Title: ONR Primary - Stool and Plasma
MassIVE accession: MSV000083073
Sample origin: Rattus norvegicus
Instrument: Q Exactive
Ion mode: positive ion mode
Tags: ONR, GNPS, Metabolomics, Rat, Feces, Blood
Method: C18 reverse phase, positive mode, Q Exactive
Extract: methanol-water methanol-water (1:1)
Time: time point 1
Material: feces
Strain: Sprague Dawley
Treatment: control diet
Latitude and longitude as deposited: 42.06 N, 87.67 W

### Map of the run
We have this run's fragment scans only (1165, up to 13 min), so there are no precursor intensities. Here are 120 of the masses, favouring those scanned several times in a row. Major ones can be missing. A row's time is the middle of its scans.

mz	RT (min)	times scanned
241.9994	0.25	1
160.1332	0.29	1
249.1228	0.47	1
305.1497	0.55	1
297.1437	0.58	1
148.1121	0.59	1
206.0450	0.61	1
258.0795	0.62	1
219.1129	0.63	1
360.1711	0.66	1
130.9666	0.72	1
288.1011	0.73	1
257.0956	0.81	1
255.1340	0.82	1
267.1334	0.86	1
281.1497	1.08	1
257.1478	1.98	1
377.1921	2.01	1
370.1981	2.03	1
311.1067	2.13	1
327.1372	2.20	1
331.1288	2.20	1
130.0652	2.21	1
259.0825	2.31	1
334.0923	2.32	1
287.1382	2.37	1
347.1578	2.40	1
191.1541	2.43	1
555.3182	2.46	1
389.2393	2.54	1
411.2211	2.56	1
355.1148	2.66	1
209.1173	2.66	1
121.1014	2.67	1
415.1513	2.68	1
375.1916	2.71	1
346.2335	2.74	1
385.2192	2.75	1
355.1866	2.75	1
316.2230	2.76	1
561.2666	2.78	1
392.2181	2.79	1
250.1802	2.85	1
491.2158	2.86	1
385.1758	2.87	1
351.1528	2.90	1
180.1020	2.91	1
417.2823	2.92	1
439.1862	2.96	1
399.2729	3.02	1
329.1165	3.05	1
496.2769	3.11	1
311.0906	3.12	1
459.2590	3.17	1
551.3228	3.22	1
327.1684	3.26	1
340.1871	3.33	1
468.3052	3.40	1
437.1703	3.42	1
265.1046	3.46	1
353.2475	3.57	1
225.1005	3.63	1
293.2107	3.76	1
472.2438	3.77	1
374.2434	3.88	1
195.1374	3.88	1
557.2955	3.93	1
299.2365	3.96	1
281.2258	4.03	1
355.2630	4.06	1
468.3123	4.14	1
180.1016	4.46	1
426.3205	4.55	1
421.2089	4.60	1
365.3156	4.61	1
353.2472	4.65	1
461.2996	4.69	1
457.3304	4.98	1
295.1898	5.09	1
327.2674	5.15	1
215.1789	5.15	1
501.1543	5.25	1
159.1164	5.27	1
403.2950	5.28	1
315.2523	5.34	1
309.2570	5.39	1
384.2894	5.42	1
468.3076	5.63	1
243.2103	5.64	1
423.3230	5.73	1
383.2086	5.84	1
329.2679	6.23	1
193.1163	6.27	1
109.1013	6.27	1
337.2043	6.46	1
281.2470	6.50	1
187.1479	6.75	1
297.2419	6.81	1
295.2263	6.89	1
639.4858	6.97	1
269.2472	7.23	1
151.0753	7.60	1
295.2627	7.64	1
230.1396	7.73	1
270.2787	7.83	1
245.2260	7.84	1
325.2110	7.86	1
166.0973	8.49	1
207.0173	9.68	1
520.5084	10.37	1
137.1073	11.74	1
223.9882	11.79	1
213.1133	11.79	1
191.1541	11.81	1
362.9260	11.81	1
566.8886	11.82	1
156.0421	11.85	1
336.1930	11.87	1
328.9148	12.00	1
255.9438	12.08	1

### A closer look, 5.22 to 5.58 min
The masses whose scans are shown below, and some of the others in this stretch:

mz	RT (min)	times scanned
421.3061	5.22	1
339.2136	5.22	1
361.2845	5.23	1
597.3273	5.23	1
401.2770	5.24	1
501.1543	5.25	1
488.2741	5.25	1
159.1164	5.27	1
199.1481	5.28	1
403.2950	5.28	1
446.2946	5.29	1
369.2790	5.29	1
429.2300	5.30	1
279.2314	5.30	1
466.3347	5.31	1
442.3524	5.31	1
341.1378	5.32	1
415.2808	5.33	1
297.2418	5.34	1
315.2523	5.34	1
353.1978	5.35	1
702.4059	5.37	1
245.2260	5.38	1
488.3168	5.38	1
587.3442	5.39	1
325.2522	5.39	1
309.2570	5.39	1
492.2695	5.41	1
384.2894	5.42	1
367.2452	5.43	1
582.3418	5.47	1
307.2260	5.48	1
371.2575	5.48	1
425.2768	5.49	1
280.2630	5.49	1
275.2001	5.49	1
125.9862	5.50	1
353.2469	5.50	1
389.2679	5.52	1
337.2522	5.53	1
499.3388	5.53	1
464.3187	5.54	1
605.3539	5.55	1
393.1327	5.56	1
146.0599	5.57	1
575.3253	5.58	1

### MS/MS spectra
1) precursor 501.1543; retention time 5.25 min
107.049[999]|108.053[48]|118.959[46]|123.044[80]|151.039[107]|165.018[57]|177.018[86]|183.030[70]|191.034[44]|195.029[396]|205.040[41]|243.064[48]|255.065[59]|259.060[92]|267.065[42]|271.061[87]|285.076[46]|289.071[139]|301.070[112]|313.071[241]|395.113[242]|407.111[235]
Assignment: Likely formula C29H24O8 ([M+H]+, ion C29H25O8+). Likely class: Diarylheptanoids.
Chance of each structure for C29H24O8 [M+H]+:
- gericudranin D, O=C1c2c(O)c(Cc3ccc(O)cc3)c(O)c(Cc3ccc(O)cc3)c2OC(c2ccc(O)cc2)C1O 13%
- something else 87%
Assigned peaks:
- 395.113 C22H19O7+
- 313.071 C17H13O6+
- 289.071 C15H13O6+
- 285.076 C16H13O5+
- 271.061 C15H11O5+
- 267.065 C16H11O4+
- 195.029 C9H7O5+
- 191.034 C10H7O4+
- 183.030 C8H7O5+
- 177.018 C9H5O4+
- 165.018 C8H5O4+
- 151.039 C8H7O3+
- 123.044 C7H7O2+
- 107.049 C7H7O+

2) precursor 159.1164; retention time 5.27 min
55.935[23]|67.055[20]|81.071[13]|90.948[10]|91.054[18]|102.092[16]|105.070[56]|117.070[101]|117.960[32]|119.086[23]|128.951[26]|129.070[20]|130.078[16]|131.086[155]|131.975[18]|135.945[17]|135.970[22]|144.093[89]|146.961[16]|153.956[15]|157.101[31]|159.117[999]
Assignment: Composition C12H15+; not identified further. May be an in-source fragment.
Assigned peaks:
- 159.117 C12H15+ (precursor)
- 144.093 C11H12+•
- 131.086 C10H11+ (C2H4 lost)
- 130.078 C10H10+•
- 129.070 C10H9+ (C2H6 lost)
- 119.086 C9H11+ (C3H4 lost)
- 117.070 C9H9+ (C3H6 lost)
- 105.070 C8H9+ (C4H6 lost)
- 91.054 C7H7+ (C5H8 lost)
- 81.071 C6H9+ (C6H6 lost)
- 67.055 C5H7+ (C7H8 lost)

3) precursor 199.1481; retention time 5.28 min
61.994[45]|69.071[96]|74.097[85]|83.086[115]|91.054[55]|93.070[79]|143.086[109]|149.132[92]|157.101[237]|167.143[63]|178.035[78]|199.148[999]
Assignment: Composition C15H19+; not identified further. May be an in-source fragment.
Assigned peaks:
- 199.148 C15H19+ (precursor)
- 157.101 C12H13+ (C3H6 lost)
- 149.132 C11H17+ (C4H2 lost)
- 143.086 C11H11+ (C4H8 lost)
- 93.070 C7H9+
- 91.054 C7H7+
- 83.086 C6H11+
- 69.071 C5H9+

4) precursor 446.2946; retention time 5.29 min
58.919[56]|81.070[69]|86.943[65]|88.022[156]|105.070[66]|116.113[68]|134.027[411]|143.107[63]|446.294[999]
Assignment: Ion formula probably C25H42NaO5+. The selected precursor is its M+1 isotope peak.

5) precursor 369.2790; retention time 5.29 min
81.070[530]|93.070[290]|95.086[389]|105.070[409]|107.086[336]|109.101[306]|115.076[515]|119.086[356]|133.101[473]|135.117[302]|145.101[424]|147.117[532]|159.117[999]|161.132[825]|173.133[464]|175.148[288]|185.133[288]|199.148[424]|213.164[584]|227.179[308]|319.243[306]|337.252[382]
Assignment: Composition C25H37O2+; not identified further. Likely class: Steroids and steroid derivatives.
Assigned peaks:
- 319.243 C24H31+
- 227.179 C17H23+
- 213.164 C16H21+
- 199.148 C15H19+
- 185.133 C14H17+
- 175.148 C13H19+
- 173.133 C13H17+
- 161.132 C12H17+
- 159.117 C12H15+
- 147.117 C11H15+
- 145.101 C11H13+
- 135.117 C10H15+
- 133.101 C10H13+
- 119.086 C9H11+
- 115.076 C6H11O2+
- 109.101 C8H13+
- 107.086 C8H11+
- 105.070 C8H9+
- 95.086 C7H11+
- 93.070 C7H9+
- 81.070 C6H9+

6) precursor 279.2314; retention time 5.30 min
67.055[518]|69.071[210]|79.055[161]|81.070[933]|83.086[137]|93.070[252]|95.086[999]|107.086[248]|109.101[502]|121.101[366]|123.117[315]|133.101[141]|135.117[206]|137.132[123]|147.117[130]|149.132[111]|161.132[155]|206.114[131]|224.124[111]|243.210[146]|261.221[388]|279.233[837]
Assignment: Composition C18H31O2+; not identified further. Likely class: Fatty Acyls.
Assigned peaks:
- 279.233 C18H31O2+ (precursor)
- 261.221 C18H29O+ (H2O lost)
- 161.132 C12H17+
- 149.132 C11H17+
- 147.117 C11H15+
- 137.132 C10H17+
- 135.117 C10H15+
- 133.101 C10H13+
- 123.117 C9H15+
- 121.101 C9H13+
- 109.101 C8H13+
- 107.086 C8H11+
- 95.086 C7H11+
- 93.070 C7H9+
- 83.086 C6H11+
- 81.070 C6H9+
- 79.055 C6H7+
- 69.071 C5H9+
- 67.055 C5H7+

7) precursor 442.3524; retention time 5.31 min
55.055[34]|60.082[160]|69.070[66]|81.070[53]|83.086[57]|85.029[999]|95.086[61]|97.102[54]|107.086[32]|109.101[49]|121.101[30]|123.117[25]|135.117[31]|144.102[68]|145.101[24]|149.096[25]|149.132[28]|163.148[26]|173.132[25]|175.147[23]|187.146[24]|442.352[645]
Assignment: Fragments are those of a acylcarnitine. Mass fits CAR 18:1;O, C25H47NO5, as [M+H]+.
Assigned peaks:
- 442.352 C25H48NO5+ (precursor)
- 144.102 C7H14NO2+
- 109.101 C8H13+
- 97.102 C7H13+
- 95.086 C7H11+
- 85.029 C4H5O2+
- 83.086 C6H11+
- 81.070 C6H9+
- 69.070 C5H9+
- 60.082 C3H10N+

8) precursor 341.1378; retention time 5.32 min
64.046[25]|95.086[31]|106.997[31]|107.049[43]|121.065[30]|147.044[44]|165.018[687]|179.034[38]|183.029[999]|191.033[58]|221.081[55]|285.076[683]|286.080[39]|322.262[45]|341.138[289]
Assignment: C20H20O5, [M+H]+: 8-Prenylnaringenin or an isomer (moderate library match). CC(C)=CCc1c(O)cc(O)c2c1OC(c1ccc(O)cc1)CC2=O. Class: Phenylpropanoids and polyketides / Flavonoids.
Assigned peaks:
- 341.138 C20H21O5+ (precursor)
- 285.076 C16H13O5+ (C4H8 lost)
- 221.081 C12H13O4+
- 191.033 C10H7O4+
- 183.029 C8H7O5+
- 179.034 C9H7O4+
- 165.018 C8H5O4+
- 147.044 C9H7O2+
- 121.065 C8H9O+
- 107.049 C7H7O+

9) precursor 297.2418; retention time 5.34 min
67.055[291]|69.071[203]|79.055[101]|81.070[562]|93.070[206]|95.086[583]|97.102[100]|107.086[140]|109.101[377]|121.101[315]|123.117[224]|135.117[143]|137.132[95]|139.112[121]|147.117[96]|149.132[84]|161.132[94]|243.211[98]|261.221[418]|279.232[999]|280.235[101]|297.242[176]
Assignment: Composition C18H33O3+; not identified further.
Assigned peaks:
- 297.242 C18H33O3+ (precursor)
- 279.232 C18H31O2+ (H2O lost)
- 261.221 C18H29O+ (2 H2O lost)
- 243.211 C18H27+ (3 H2O lost)
- 161.132 C12H17+
- 149.132 C11H17+
- 147.117 C11H15+
- 139.112 C9H15O+
- 137.132 C10H17+
- 135.117 C10H15+
- 123.117 C9H15+
- 121.101 C9H13+
- 109.101 C8H13+
- 107.086 C8H11+
- 97.102 C7H13+
- 95.086 C7H11+
- 93.070 C7H9+
- 81.070 C6H9+
- 79.055 C6H7+
- 69.071 C5H9+
- 67.055 C5H7+

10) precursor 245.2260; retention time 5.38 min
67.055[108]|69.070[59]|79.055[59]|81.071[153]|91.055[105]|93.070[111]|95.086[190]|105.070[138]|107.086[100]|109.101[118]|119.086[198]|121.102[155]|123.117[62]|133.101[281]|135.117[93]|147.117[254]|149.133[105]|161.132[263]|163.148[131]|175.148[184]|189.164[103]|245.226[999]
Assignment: Composition C18H29+; not identified further.
Assigned peaks:
- 245.226 C18H29+ (precursor)
- 189.164 C14H21+ (C4H8 lost)
- 175.148 C13H19+ (C5H10 lost)
- 163.148 C12H19+ (C6H10 lost)
- 161.132 C12H17+ (C6H12 lost)
- 149.133 C11H17+ (C7H12 lost)
- 147.117 C11H15+ (C7H14 lost)
- 135.117 C10H15+
- 133.101 C10H13+
- 123.117 C9H15+
- 121.102 C9H13+
- 119.086 C9H11+
- 109.101 C8H13+
- 107.086 C8H11+
- 105.070 C8H9+
- 95.086 C7H11+
- 93.070 C7H9+
- 91.055 C7H7+
- 81.071 C6H9+
- 79.055 C6H7+
- 69.070 C5H9+
- 67.055 C5H7+

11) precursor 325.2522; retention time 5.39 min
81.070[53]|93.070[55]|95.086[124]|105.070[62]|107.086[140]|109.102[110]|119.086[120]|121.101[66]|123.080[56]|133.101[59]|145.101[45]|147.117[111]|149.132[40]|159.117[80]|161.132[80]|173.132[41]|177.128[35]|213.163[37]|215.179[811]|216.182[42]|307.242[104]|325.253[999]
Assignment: Composition C23H33O+; not identified further.
Assigned peaks:
- 325.253 C23H33O+ (precursor)
- 307.242 C23H31+ (H2O lost)
- 215.179 C16H23+
- 177.128 C12H17O+
- 173.132 C13H17+
- 161.132 C12H17+
- 159.117 C12H15+
- 149.132 C11H17+
- 147.117 C11H15+
- 145.101 C11H13+
- 133.101 C10H13+
- 123.080 C8H11O+
- 121.101 C9H13+
- 119.086 C9H11+
- 109.102 C8H13+
- 107.086 C8H11+
- 105.070 C8H9+
- 95.086 C7H11+
- 93.070 C7H9+
- 81.070 C6H9+

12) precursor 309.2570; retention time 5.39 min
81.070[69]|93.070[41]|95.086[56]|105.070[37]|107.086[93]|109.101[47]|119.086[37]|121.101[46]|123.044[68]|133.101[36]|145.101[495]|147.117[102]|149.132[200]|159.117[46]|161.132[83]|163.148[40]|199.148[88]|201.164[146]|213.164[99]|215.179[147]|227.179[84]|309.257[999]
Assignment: Composition C23H33+; not identified further. May be an in-source fragment.
Assigned peaks:
- 309.257 C23H33+ (precursor)
- 227.179 C17H23+ (C6H10 lost)
- 215.179 C16H23+ (C7H10 lost)
- 213.164 C16H21+ (C7H12 lost)
- 201.164 C15H21+
- 199.148 C15H19+
- 163.148 C12H19+
- 161.132 C12H17+
- 159.117 C12H15+
- 149.132 C11H17+
- 147.117 C11H15+
- 145.101 C11H13+
- 133.101 C10H13+
- 121.101 C9H13+
- 119.086 C9H11+
- 109.101 C8H13+
- 107.086 C8H11+
- 105.070 C8H9+
- 95.086 C7H11+
- 93.070 C7H9+
- 81.070 C6H9+

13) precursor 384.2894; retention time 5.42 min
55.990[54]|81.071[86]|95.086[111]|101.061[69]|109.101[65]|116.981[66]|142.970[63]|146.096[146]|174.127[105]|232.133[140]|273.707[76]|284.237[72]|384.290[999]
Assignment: Ion formula probably C25H38NO2+.
Chance of each structure:
- CC(=O)OC1CCC2(C)C(CCC3C2CCC24CCC(C#N)CC2CCC34)C1 as [M+H]+ 16%
- CC=C(C)C(=O)OC1CCC2(C)C(CCC3C4CCC(C#N)C4(C)CCC32)C1 as [M+H]+ (in silico) 4%
- Ophiobolin G, CC(C)=CC=CC(C)C1CCC2(C)CC3C(C)=CC(=O)C3C(C=O)=CCC12 as [M+NH4]+ 3%
- something else 77%
Assigned peaks:
- 384.290 C25H38NO2+ (precursor)
- 232.133 C14H18NO2+
- 174.127 C12H16N+
- 146.096 C10H12N+
- 109.101 C8H13+
- 101.061 C5H9O2+
- 95.086 C7H11+
- 81.071 C6H9+

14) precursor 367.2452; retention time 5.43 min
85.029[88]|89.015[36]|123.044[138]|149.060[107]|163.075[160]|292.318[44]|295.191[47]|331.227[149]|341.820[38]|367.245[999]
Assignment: Ion formula probably C19H36NaO5+. Another ion of the same compound would help confirm this.
Assigned peaks:
- 367.245 C19H36NaO5+ (precursor)
- 163.075 C10H11O2+
- 149.060 C9H9O2+
- 123.044 C7H7O2+
- 85.029 C4H5O2+

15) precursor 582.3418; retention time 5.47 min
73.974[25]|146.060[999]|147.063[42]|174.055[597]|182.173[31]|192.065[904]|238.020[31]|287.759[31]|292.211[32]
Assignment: Composition C34H48NO7+; not identified further. Likely class: Steroids and steroid derivatives.
Assigned peaks:
- 192.065 C10H10NO3+
- 174.055 C10H8NO2+
- 146.060 C9H8NO+

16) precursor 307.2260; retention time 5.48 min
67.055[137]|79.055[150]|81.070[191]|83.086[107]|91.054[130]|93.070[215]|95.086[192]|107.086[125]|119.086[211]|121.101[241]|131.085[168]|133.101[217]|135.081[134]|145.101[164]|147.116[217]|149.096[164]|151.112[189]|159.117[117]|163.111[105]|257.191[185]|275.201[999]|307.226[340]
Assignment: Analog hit: FA 18:2;O3 | [M+H-2H2O]+ | delta +14.0157 | +CH2. Ion formula C19H31O3+. Reads as one more CH2 (methylated form or homolog). The link is tentative.
Assigned peaks:
- 307.226 C19H31O3+ (precursor)
- 275.201 C18H27O2+ (CH4O lost)
- 257.191 C18H25O+
- 159.117 C12H15+
- 151.112 C10H15O+
- 149.096 C10H13O+
- 147.116 C11H15+
- 145.101 C11H13+
- 135.081 C9H11O+
- 133.101 C10H13+
- 131.085 C10H11+
- 121.101 C9H13+
- 119.086 C9H11+
- 107.086 C8H11+
- 95.086 C7H11+
- 93.070 C7H9+
- 91.054 C7H7+
- 83.086 C6H11+
- 81.070 C6H9+
- 79.055 C6H7+
- 67.055 C5H7+

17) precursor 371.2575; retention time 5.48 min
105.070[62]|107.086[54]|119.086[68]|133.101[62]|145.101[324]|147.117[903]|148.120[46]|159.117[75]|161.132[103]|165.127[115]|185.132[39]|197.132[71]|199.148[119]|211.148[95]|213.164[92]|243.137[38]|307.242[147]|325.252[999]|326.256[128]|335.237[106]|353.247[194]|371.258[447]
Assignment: Composition C24H35O3+; not identified further. Likely class: Steroids and steroid derivatives.
Assigned peaks:
- 371.258 C24H35O3+ (precursor)
- 353.247 C24H33O2+ (H2O lost)
- 335.237 C24H31O+ (2 H2O lost)
- 325.252 C23H33O+ (CH2O2 lost)
- 307.242 C23H31+ (CH2O2 + H2O lost)
- 213.164 C16H21+
- 211.148 C16H19+
- 199.148 C15H19+
- 197.132 C15H17+
- 165.127 C11H17O+
- 161.132 C12H17+
- 159.117 C12H15+
- 147.117 C11H15+
- 145.101 C11H13+
- 133.101 C10H13+
- 119.086 C9H11+
- 107.086 C8H11+
- 105.070 C8H9+

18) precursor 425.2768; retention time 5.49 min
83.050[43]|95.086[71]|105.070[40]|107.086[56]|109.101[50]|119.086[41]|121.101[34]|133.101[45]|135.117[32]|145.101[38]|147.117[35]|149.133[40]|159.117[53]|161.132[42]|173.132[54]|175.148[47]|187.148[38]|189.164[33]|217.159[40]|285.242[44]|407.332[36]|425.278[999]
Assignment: By mass alone: 173.132 C13H17+, 161.132 C12H17+, 159.117 C12H15+, 149.133 C11H17+, 147.117 C11H15+, 145.101 C11H13+, 135.117 C10H15+, 133.101 C10H13+, 121.101 C9H13+, 119.086 C9H11+, 109.101 C8H13+, 107.086 C8H11+, 105.070 C8H9+, 95.086 C7H11+, 83.050 C5H7O+.

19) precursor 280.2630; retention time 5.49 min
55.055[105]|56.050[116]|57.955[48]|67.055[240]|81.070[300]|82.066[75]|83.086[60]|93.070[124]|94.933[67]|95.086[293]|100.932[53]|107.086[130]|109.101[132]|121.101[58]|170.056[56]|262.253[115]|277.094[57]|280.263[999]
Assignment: Composition C18H34NO+; not identified further.
Assigned peaks:
- 280.263 C18H34NO+ (precursor)
- 262.253 C18H32N+ (H2O lost)
- 121.101 C9H13+
- 109.101 C8H13+
- 107.086 C8H11+
- 95.086 C7H11+
- 93.070 C7H9+
- 83.086 C6H11+
- 82.066 C5H8N+
- 81.070 C6H9+
- 67.055 C5H7+
- 56.050 C3H6N+
- 55.055 C4H7+

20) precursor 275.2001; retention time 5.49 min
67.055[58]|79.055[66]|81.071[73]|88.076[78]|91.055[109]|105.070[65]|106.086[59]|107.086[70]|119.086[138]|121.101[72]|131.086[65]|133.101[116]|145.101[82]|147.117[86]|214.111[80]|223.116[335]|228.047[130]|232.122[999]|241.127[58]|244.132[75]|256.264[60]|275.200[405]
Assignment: Composition C18H27O2+; not identified further.

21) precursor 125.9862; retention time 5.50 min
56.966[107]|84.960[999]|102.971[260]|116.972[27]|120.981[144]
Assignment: Reads as calcium adduct ion (CaC3H4NO2+).

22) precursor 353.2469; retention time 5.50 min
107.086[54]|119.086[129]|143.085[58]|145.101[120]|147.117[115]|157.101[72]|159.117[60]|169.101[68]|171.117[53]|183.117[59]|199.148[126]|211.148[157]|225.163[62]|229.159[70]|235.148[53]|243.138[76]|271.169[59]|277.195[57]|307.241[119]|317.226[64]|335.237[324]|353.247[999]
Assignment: Composition C24H33O2+; not identified further. Likely class: Steroids and steroid derivatives. May be an in-source fragment.
Assigned peaks:
- 353.247 C24H33O2+ (precursor)
- 335.237 C24H31O+ (H2O lost)
- 277.195 C21H25+ (C3H8O2 lost)
- 271.169 C18H23O2+ (C6H10 lost)
- 243.138 C16H19O2+
- 235.148 C18H19+
- 229.159 C16H21O+
- 211.148 C16H19+
- 199.148 C15H19+
- 183.117 C14H15+
- 171.117 C13H15+
- 169.101 C13H13+
- 159.117 C12H15+
- 157.101 C12H13+
- 147.117 C11H15+
- 145.101 C11H13+
- 143.085 C11H11+
- 119.086 C9H11+
- 107.086 C8H11+

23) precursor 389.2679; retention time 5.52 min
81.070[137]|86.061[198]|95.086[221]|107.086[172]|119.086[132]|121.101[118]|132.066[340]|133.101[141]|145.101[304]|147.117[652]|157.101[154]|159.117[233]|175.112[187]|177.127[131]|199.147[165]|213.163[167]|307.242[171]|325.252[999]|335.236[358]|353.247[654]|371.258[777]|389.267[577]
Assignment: Composition C24H37O4+; not identified further. Likely class: Steroids and steroid derivatives.
Assigned peaks:
- 389.267 C24H37O4+ (precursor)
- 371.258 C24H35O3+ (H2O lost)
- 353.247 C24H33O2+ (2 H2O lost)
- 335.236 C24H31O+ (3 H2O lost)
- 325.252 C23H33O+ (CH2O2 + H2O lost)
- 307.242 C23H31+
- 177.127 C12H17O+
- 175.112 C12H15O+
- 159.117 C12H15+
- 157.101 C12H13+
- 147.117 C11H15+
- 145.101 C11H13+
- 133.101 C10H13+
- 121.101 C9H13+
- 119.086 C9H11+
- 107.086 C8H11+
- 95.086 C7H11+
- 81.070 C6H9+

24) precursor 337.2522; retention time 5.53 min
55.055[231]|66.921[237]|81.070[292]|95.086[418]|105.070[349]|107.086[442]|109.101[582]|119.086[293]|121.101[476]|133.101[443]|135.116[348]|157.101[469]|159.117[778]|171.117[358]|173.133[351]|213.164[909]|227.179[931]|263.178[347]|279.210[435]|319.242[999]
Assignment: Composition C24H33O+; not identified further. Likely class: Steroids and steroid derivatives.
Assigned peaks:
- 319.242 C24H31+ (H2O lost)
- 279.210 C21H27+ (C3H6O lost)
- 213.164 C16H21+
- 173.133 C13H17+
- 171.117 C13H15+
- 159.117 C12H15+
- 157.101 C12H13+
- 135.116 C10H15+
- 133.101 C10H13+
- 121.101 C9H13+
- 119.086 C9H11+
- 109.101 C8H13+
- 107.086 C8H11+
- 105.070 C8H9+
- 95.086 C7H11+
- 81.070 C6H9+
- 55.055 C4H7+

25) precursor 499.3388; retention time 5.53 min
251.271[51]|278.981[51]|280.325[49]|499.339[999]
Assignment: Ion formula probably C29H48NaO5+. Another ion of the same compound would help confirm this.

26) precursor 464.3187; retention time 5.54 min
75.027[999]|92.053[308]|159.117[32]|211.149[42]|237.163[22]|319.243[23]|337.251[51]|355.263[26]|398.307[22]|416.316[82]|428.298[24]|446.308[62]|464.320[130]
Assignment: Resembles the [M+H]+ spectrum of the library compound (CSCCNC1CCC2(C)C(C1)CC(O)C1C2CC(O)C2(C)C(C(C)CCC(=O)O)CCC12, m/z 482.3299); the precursor differs by -H2O. That gives C27H46NO3S+. Treat the relationship as a lead only.
Assigned peaks:
- 464.320 C27H46NO3S+ (precursor)
- 428.298 C27H42NOS+ (2 H2O lost)
- 355.263 C24H35O2+
- 319.243 C24H31+
- 211.149 C16H19+
- 159.117 C12H15+
- 92.053 C3H10NS+
- 75.027 C3H7S+

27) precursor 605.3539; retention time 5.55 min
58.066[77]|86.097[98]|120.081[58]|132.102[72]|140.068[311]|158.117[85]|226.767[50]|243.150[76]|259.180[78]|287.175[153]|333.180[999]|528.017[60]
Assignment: By mass alone: 132.102 C6H14NO2+, 120.081 C8H10N+, 86.097 C5H12N+.

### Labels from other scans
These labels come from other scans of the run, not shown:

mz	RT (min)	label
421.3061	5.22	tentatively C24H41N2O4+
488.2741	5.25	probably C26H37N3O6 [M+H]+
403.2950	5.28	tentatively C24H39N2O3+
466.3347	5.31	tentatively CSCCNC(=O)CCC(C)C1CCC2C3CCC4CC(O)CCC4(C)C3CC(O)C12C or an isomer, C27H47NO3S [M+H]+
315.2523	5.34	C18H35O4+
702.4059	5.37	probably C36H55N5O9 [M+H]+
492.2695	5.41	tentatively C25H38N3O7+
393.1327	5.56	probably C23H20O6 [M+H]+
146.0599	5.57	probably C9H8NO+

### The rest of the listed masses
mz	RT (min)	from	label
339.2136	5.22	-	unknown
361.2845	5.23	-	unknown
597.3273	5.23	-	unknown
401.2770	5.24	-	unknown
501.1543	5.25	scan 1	probably C29H24O8 [M+H]+
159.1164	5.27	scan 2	C12H15+
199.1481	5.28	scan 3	C15H19+
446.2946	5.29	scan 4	perhaps an isotope peak of C25H42NaO5+
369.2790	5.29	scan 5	C25H37O2+
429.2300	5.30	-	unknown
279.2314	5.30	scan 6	C18H31O2+
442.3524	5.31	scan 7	CAR 18:1;O, C25H47NO5 [M+H]+
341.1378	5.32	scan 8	tentatively 8-Prenylnaringenin or an isomer, C20H20O5 [M+H]+
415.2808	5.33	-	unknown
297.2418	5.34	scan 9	C18H33O3+
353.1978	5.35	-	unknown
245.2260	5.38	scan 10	C18H29+
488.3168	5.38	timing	probably [M+Na]+ of the molecule that gives 466.3347 (C27H47NO3S)
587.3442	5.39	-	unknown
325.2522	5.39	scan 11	C23H33O+
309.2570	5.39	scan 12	probably C23H33+
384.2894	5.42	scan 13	tentatively C25H38NO2+
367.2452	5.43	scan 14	tentatively C19H36NaO5+
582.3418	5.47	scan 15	C34H48NO7+
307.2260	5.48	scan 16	C19H31O3+
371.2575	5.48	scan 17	C24H35O3+
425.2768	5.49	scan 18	unknown
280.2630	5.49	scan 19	C18H34NO+
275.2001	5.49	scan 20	probably C18H27O2+
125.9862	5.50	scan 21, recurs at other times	probably a calcium adduct ion (perhaps background, or a peak's tail)
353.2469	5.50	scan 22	C24H33O2+
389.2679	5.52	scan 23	C24H37O4+
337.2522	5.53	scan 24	C24H33O+
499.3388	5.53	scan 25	tentatively C29H48NaO5+
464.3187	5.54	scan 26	C27H46NO3S+
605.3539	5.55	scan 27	unknown
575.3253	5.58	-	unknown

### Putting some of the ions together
- At 5.31 min, 2 masses probably come from one molecule, tentatively CSCCNC(=O)CCC(C)C1CCC2C3CCC4CC(O)CCC4(C)C3CC(O)C12C or an isomer (C27H47NO3S): 466.3347 [M+H]+ and 488.3168 [M+Na]+.